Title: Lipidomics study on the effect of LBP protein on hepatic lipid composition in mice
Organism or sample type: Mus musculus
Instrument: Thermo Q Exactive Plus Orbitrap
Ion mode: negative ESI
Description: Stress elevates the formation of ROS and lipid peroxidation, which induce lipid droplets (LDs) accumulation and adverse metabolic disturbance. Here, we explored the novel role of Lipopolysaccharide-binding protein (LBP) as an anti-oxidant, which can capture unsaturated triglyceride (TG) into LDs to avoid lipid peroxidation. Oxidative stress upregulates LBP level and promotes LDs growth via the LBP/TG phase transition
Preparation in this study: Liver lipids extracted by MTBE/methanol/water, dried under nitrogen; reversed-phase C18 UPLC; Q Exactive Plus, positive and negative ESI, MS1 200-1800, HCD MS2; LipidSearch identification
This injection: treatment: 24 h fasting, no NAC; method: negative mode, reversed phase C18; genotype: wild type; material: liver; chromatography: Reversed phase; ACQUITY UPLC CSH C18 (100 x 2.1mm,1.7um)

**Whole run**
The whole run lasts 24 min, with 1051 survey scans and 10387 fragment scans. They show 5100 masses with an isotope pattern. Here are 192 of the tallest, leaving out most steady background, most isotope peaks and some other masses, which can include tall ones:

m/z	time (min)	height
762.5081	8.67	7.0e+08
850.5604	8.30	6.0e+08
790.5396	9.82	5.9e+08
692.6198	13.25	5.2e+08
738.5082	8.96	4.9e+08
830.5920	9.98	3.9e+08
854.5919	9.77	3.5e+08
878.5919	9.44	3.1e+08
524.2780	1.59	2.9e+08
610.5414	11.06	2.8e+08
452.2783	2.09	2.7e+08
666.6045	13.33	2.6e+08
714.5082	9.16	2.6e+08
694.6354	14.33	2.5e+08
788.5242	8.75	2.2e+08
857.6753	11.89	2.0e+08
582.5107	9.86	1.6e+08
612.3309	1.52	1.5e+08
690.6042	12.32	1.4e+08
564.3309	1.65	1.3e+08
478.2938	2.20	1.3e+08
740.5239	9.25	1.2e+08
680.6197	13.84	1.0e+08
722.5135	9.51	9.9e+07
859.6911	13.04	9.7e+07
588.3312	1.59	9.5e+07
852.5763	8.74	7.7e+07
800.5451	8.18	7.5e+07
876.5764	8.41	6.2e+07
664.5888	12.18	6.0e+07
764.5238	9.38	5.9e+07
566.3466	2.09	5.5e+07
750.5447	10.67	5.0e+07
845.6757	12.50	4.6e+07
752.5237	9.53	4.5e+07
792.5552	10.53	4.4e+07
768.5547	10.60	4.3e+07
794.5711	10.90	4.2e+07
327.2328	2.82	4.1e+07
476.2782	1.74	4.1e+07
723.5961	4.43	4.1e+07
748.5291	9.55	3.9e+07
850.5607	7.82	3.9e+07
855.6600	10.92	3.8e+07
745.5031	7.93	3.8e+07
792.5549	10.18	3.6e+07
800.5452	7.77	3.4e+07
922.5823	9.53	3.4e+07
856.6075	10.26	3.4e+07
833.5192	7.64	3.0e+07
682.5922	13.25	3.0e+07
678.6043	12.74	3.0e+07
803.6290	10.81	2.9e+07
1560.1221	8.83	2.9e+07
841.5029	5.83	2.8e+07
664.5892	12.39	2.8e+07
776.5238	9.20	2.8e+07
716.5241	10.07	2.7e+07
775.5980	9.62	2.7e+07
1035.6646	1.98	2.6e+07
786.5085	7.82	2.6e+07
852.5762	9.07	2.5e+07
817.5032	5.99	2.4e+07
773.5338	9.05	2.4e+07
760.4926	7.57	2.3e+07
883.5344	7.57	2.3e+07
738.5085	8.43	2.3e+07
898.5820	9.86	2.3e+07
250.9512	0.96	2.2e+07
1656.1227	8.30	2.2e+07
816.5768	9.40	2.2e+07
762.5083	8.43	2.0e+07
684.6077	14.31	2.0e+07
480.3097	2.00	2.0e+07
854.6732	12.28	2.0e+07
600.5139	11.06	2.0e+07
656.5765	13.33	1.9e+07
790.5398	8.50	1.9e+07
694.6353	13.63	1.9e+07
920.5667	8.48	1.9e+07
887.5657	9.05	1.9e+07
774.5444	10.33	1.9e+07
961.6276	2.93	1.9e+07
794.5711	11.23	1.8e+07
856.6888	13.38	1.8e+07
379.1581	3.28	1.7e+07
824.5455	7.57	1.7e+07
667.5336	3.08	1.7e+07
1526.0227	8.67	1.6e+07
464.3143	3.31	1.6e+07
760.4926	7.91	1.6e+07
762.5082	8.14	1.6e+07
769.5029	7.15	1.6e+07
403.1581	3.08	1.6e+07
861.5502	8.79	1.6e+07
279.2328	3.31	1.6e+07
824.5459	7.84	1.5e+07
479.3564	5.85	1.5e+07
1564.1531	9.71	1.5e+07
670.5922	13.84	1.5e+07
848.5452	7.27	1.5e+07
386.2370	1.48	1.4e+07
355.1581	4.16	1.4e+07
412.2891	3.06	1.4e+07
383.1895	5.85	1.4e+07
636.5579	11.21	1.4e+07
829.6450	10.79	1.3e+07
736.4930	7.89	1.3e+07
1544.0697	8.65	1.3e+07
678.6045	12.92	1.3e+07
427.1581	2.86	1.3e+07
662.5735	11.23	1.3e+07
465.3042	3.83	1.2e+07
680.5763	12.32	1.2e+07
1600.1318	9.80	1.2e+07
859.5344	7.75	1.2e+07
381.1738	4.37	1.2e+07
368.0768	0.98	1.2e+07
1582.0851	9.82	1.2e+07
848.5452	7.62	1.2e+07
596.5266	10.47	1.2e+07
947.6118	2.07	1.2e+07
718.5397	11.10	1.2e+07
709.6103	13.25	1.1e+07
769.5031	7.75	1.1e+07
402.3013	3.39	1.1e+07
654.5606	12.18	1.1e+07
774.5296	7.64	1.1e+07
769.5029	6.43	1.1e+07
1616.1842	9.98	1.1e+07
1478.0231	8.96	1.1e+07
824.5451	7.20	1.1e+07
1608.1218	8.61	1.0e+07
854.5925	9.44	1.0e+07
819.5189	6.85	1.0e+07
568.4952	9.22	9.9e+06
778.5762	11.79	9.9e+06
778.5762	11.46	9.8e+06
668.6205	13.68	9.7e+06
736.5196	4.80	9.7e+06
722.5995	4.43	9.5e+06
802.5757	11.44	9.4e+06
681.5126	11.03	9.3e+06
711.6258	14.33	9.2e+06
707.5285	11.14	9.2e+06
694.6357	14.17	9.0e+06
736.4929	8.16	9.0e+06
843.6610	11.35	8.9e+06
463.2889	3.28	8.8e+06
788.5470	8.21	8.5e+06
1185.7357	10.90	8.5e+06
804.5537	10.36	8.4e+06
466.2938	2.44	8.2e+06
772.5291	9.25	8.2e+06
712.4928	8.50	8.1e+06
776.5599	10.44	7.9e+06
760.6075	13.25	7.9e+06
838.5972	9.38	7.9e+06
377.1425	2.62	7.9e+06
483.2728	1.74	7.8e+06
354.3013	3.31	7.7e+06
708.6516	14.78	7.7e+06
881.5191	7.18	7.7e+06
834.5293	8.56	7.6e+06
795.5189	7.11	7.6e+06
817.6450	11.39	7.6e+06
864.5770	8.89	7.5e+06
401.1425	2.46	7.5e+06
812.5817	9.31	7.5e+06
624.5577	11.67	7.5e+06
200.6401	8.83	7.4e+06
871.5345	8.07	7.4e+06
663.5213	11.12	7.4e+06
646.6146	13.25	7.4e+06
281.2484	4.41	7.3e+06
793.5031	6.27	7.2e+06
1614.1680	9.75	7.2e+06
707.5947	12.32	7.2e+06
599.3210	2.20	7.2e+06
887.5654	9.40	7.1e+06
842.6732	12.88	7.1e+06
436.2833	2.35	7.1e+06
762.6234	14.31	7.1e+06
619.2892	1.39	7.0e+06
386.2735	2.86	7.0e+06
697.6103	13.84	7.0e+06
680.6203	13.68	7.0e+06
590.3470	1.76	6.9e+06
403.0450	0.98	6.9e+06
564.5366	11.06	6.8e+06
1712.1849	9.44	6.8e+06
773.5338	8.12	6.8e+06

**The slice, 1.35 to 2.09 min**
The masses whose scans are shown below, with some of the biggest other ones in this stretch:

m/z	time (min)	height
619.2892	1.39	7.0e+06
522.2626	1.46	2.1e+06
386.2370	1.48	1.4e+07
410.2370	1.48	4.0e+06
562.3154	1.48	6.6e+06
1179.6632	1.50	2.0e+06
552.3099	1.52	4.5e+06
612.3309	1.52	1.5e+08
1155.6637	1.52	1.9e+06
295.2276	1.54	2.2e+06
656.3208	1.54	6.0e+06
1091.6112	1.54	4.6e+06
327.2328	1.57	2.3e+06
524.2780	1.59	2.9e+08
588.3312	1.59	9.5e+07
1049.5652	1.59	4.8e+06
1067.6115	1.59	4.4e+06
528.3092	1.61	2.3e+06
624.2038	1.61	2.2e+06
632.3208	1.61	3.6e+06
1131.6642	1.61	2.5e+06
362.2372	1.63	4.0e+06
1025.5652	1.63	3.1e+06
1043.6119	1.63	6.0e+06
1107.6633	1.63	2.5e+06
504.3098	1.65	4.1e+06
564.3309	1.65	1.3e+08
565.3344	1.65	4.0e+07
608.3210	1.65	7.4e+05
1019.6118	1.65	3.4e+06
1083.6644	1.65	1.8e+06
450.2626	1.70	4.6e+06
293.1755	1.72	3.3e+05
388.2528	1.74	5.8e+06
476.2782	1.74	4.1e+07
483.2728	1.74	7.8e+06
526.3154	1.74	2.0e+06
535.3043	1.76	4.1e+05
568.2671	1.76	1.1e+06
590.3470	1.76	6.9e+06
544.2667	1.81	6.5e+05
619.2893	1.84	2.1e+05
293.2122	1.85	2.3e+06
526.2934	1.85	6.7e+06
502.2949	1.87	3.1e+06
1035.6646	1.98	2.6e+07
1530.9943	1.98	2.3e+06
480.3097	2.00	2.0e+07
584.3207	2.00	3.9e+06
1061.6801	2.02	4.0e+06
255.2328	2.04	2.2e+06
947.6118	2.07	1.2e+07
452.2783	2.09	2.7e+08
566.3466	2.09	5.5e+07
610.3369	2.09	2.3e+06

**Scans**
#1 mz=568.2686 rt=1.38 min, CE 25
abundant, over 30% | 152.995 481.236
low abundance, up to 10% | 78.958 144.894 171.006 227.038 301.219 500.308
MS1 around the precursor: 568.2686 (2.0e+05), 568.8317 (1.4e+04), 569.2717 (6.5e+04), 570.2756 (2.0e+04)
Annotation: Ion formula C28H43NO9P-; adduct and structure open. Likely class: Glycerophospholipids.
Assigned peaks: 481.236 C25H38O7P-; 171.006 C3H8O6P-; 152.995 C3H6O5P-

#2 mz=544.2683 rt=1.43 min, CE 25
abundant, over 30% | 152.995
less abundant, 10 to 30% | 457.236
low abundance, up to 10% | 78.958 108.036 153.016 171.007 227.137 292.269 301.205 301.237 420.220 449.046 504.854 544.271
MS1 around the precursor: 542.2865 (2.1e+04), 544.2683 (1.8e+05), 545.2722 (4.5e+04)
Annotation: Ion formula C26H43NO9P-; adduct and structure open. Likely class: Glycerophospholipids.
Assigned peaks: 544.271 C26H43NO9P- (precursor); 457.236 C23H38O7P-; 171.007 C3H8O6P-; 152.995 C3H6O5P-

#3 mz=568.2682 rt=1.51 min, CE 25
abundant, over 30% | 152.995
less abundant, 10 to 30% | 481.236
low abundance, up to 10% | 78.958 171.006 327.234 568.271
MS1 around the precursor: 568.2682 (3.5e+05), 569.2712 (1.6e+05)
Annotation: Ion formula C28H43NO9P-; adduct and structure open. Likely class: Glycerophospholipids.
Assigned peaks: 568.271 C28H43NO9P- (precursor); 481.236 C25H38O7P-; 171.006 C3H8O6P-; 152.995 C3H6O5P-

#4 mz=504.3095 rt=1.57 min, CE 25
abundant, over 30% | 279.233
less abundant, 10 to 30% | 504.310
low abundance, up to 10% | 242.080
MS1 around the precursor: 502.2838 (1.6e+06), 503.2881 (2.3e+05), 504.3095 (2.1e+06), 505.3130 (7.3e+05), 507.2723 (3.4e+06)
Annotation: Ion C25H47NO7P-, likely [M-H]- of C25H48NO7P; structure open. Likely class: Glycerophospholipids.
Possible structures for C25H48NO7P [M-H]- (probability): CCCCCC=CCC=CCCCCCCCC(=O)OCC(O)COP(=O)(O)OCCN(C)C (in silico) 0.13; CCCCCC=CCC=CCCCCCCCC(=O)OC(CO)COP(=O)(O)OCCN(C)C 0.13; none of these 0.74
Assigned peaks: 504.310 C25H47NO7P- (precursor); 279.233 C18H31O2-

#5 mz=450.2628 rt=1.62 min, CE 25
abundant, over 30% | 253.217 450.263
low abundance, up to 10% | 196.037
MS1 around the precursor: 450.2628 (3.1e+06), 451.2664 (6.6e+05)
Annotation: A weak lead: LPE 16:1, C21H42NO7P, [M-H]-.
Assigned peaks: 450.263 C21H41NO7P- (precursor); 253.217 C16H29O2-; 196.037 C5H11NO5P-

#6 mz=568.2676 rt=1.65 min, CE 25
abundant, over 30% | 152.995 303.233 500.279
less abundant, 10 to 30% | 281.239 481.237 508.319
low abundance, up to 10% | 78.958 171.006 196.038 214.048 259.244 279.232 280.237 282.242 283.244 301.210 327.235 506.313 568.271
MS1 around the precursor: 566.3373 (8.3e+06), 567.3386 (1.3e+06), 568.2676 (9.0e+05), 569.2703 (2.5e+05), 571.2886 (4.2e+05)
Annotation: Ion formula probably C28H43NO9P-.
Assigned peaks: 568.271 C28H43NO9P- (precursor); 481.237 C25H38O7P-; 303.233 C20H31O2-; 259.244 C19H31-; 171.006 C3H8O6P-; 152.995 C3H6O5P-

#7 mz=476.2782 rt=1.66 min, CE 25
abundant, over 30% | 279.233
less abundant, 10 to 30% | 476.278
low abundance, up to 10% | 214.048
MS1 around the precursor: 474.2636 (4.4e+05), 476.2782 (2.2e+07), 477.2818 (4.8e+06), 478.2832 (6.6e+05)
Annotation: Ion C23H43NO7P-, likely [M-H]- of C23H44NO7P; structure open. Likely class: Glycerophospholipids.
Assigned peaks: 476.278 C23H43NO7P- (precursor); 279.233 C18H31O2-

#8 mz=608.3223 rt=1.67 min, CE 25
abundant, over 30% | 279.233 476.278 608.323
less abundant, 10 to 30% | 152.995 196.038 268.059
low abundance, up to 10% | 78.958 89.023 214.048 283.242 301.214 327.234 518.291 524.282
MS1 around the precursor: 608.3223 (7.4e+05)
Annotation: Ion formula probably C28H51NO11P-. Another ion of the same compound would help confirm this.
Assigned peaks: 608.323 C28H51NO11P- (precursor); 476.278 C23H43NO7P-; 327.234 C22H31O2-; 279.233 C18H31O2-; 268.059 C8H15NO7P-; 214.048 C5H13NO6P-; 196.038 C5H11NO5P-; 152.995 C3H6O5P-

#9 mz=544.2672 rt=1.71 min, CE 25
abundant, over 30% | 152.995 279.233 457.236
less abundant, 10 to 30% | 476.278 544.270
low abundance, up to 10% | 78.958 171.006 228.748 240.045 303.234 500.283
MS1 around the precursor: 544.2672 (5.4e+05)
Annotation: Comes out with scan 7, and together they fit one molecule, C23H44NO7P, as [M-H]- there and [M-H+HCOONa]- here. Without that clue: A weak lead: LPS 20:4, C26H44NO9P, [M-H]-.
Assigned peaks: 544.270 C26H43NO9P- (precursor); 457.236 C23H38O7P-; 279.233 C18H31O2-; 171.006 C3H8O6P-; 152.995 C3H6O5P-

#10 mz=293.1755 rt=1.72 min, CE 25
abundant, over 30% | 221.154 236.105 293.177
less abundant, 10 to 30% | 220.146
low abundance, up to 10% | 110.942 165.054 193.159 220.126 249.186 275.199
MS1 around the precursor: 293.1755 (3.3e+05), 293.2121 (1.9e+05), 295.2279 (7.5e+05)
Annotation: Ion C17H25O4-, likely [M-H]- of C17H26O4; structure open.
Possible structures for C17H26O4 [M-H]- (probability): CC(C)(C)C1=CC(O)(CCC(=O)O)C=C(C(C)(C)C)C1=O 0.36; CCOC(=O)C1=CC(O)(C(C)(C)C)C(=O)C(C(C)(C)C)=C1 0.04; (3,5-ditert-butyl-4-hydroxyphenyl) 3-hydroxypropanoate, CC(C)(C)c1cc(OC(=O)CCO)cc(C(C)(C)C)c1O 0.04; none of these 0.56
Assigned peaks: 293.177 C17H25O4- (precursor); 249.186 C16H25O2-; 236.105 C13H16O4-•; 221.154 C14H21O2-; 220.146 C14H20O2-•; 193.159 C13H21O-

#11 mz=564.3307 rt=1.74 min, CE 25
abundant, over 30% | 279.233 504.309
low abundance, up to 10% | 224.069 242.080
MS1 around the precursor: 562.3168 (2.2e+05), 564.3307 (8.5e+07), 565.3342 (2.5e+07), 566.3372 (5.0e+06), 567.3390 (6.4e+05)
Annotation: Ion C27H51NO9P-, likely [M+HCOO]- of C26H50NO7P; structure open. Likely class: Glycerophospholipids.
Assigned peaks: 504.309 C25H47NO7P-; 279.233 C18H31O2-

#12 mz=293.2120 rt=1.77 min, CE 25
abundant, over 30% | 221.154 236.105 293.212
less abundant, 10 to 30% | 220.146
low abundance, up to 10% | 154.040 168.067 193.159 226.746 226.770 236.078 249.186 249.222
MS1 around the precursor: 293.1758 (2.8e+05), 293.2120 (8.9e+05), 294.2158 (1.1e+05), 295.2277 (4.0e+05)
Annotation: Ion C18H29O3-, likely [M-H]- of C18H30O3; structure open.

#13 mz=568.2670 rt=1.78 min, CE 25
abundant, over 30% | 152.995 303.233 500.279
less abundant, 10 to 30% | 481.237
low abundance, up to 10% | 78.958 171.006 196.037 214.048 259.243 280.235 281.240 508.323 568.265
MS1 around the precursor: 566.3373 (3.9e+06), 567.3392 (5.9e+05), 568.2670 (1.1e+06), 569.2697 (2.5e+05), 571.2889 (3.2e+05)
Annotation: Likely the lipid LPS 22:6 (C28H44NO9P, [M-H]-).
Assigned peaks: 568.265 C28H43NO9P- (precursor); 481.237 C25H38O7P-; 303.233 C20H31O2-; 259.243 C19H31-; 214.048 C5H13NO6P-; 196.037 C5H11NO5P-; 171.006 C3H8O6P-; 152.995 C3H6O5P-

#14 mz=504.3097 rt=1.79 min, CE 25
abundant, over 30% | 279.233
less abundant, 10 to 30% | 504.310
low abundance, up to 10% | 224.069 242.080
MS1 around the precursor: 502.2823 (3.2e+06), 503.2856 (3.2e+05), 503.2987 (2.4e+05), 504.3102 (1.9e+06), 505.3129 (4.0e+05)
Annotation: Comes out with scan 11, which has this ion among its fragments, so it may be a piece formed before the scan. Going by this scan only: Ion C25H47NO7P-, likely [M-H]- of C25H48NO7P; structure open. Likely class: Glycerophospholipids.
Possible structures for C25H48NO7P [M-H]- (probability): CCCCCC=CCC=CCCCCCCCC(=O)OCC(O)COP(=O)(O)OCCN(C)C (in silico) 0.13; CCCCCC=CCC=CCCCCCCCC(=O)OC(CO)COP(=O)(O)OCCN(C)C 0.13; none of these 0.74
Assigned peaks: 504.310 C25H47NO7P- (precursor); 279.233 C18H31O2-; 224.069 C7H15NO5P-

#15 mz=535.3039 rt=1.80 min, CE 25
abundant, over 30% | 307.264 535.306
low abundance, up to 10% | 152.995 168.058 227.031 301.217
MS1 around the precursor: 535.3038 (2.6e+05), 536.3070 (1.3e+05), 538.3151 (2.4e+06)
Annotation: Lipid: LPG 20:2 (C26H49O9P, [M-H]-).
Assigned peaks: 535.306 C26H48O9P- (precursor); 307.264 C20H35O2-

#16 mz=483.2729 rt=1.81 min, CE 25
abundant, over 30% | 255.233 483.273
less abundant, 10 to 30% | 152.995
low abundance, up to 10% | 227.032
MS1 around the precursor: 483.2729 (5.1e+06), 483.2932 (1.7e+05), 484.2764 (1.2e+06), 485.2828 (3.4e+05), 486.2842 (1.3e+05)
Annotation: Fragments are those of a lysophosphatidylglycerol. Mass fits LPG 16:0, C22H45O9P, as [M-H]-.
Assigned peaks: 483.273 C22H44O9P- (precursor); 255.233 C16H31O2-; 227.032 C6H12O7P-; 152.995 C3H6O5P-

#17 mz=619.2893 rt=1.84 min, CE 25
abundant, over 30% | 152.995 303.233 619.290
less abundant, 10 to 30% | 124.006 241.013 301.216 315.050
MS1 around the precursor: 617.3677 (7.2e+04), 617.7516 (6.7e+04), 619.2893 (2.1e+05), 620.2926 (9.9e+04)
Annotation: Fragments are those of a lysophosphatidylinositol. Mass fits LPI 20:4, C29H49O12P, as [M-H]-.
Assigned peaks: 619.290 C29H48O12P- (precursor); 303.233 C20H31O2-; 241.013 C6H10O8P-; 152.995 C3H6O5P-

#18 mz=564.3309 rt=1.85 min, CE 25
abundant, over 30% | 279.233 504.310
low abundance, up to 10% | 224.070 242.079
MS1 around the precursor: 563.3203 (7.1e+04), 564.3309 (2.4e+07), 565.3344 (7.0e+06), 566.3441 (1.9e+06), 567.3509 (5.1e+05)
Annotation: [M+HCOO]- of LPC 18:2, C26H50NO7P (rule-based lipid annotation).
Assigned peaks: 504.310 C25H47NO7P-; 279.233 C18H31O2-

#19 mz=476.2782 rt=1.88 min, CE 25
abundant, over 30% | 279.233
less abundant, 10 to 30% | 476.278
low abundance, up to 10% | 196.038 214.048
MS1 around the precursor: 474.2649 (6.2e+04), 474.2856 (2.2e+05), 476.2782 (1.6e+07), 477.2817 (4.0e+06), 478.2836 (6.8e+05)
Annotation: Ion C23H43NO7P-, likely [M-H]- of C23H44NO7P; structure open. Likely class: Glycerophospholipids.
Assigned peaks: 476.278 C23H43NO7P- (precursor); 279.233 C18H31O2-; 196.038 C5H11NO5P-

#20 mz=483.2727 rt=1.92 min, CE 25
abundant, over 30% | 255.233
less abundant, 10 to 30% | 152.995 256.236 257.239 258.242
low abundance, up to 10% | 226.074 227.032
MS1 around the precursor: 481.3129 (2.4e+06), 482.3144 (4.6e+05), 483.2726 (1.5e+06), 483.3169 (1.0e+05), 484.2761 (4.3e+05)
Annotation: LPG 16:0, C22H45O9P, [M-H]-; lysophosphatidylglycerol by its class-specific fragments.
Assigned peaks: 255.233 C16H31O2-; 227.032 C6H12O7P-; 152.995 C3H6O5P-

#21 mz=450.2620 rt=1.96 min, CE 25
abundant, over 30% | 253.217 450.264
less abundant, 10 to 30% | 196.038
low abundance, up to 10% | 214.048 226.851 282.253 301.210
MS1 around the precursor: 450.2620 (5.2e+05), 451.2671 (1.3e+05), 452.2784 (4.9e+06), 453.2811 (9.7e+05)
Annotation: Level 3: LPE 16:1 | C21H42NO7P | [M-H]-.
Assigned peaks: 450.264 C21H41NO7P- (precursor); 253.217 C16H29O2-; 214.048 C5H13NO6P-; 196.038 C5H11NO5P-

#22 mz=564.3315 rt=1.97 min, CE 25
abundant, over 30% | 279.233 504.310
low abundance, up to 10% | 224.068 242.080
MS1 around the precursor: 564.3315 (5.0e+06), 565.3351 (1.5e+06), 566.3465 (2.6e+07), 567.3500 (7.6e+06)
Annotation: LPC 18:2, C26H50NO7P, [M+HCOO]-; lysophosphatidylcholine by its class-specific fragments. The chain is known only by its carbons and double bonds.
Assigned peaks: 504.310 C25H47NO7P-; 279.233 C18H31O2-

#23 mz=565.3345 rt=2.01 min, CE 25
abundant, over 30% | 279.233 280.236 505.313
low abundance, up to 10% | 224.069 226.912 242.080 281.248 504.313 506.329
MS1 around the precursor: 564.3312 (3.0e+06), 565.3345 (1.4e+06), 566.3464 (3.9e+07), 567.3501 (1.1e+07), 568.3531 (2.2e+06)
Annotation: Ion formula C27H51NO9P-; adduct and structure open. The selected precursor is its M+1 isotope peak.

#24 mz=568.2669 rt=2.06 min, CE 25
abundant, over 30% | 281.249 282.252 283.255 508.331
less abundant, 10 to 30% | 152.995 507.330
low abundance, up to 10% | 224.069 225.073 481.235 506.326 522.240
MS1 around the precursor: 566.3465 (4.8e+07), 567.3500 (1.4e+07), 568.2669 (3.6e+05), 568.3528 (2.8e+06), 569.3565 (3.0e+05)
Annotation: Ion formula probably C28H43NO9P-. This scan alone may not settle the call. Much of the strong signal is not assigned to this ion. The spectrum may be mixed.

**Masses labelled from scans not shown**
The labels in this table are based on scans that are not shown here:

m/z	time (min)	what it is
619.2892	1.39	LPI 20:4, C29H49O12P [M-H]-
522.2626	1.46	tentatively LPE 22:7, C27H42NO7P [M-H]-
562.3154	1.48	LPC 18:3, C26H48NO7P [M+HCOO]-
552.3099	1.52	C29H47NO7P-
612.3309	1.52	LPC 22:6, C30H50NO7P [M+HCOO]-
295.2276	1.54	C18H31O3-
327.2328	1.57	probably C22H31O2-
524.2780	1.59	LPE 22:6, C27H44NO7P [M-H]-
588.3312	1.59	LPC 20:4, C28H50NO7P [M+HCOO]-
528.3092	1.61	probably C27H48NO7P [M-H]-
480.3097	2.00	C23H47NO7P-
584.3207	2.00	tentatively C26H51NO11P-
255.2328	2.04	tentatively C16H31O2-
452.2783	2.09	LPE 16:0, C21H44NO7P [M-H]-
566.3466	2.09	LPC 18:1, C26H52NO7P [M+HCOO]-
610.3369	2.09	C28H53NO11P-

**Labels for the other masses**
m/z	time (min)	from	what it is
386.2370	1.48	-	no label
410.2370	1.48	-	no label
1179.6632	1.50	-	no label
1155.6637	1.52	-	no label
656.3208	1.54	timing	probably [M+HCOO+HCOONa]- of the molecule that gives 588.3312 (LPC 20:4)
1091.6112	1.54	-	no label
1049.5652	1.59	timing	probably [2M-H]- of the molecule that gives 524.2780 (LPE 22:6)
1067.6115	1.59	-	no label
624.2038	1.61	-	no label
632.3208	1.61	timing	probably [M+HCOO+HCOONa]- of the molecule that gives 564.3309 (LPC 18:2)
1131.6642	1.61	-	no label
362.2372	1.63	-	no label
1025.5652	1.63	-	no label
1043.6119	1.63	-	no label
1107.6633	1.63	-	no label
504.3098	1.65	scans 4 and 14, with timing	C25H47NO7P-, probably an in-source fragment of the molecule that gives 564.3309 (LPC 18:2)
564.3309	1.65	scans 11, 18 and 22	LPC 18:2, C26H50NO7P [M+HCOO]-
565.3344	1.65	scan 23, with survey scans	probably an isotope peak of 564.3309
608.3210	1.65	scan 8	tentatively C28H51NO11P-
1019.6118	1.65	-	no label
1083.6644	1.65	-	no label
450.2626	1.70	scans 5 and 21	LPE 16:1, C21H42NO7P [M-H]-
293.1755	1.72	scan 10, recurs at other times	probably C17H26O4 [M-H]- (perhaps background, or a peak's tail)
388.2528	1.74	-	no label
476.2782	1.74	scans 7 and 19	probably C23H44NO7P [M-H]-
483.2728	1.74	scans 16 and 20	LPG 16:0, C22H45O9P [M-H]-
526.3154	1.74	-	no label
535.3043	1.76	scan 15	LPG 20:2, C26H49O9P [M-H]-
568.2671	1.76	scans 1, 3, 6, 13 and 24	likely LPS 22:6, C28H44NO9P [M-H]-
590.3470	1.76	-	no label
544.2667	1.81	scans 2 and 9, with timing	tentatively LPS 20:4, C26H44NO9P [M-H]-, though it may just be [M-H+HCOONa]- of the molecule that gives 476.2782 (C23H44NO7P)
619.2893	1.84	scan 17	LPI 20:4, C29H49O12P [M-H]-
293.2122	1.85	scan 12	probably C18H30O3 [M-H]-
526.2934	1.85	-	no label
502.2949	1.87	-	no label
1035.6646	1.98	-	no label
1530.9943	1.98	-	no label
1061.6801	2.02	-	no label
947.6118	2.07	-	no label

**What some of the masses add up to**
- At 1.59 min, 2 masses probably come from one molecule, LPE 22:6 (C27H44NO7P): 524.2780 [M-H]- and 1049.5652 [2M-H]-.
- At 1.59 min, 2 masses probably come from one molecule, LPC 20:4 (C28H50NO7P): 588.3312 [M+HCOO]- and 656.3208 [M+HCOO+HCOONa]-.
- At 1.65 min, 3 masses probably come from one molecule, LPC 18:2 (C26H50NO7P): 564.3309 [M+HCOO]-, 632.3208 [M+HCOO+HCOONa]- and 504.3098 fragment.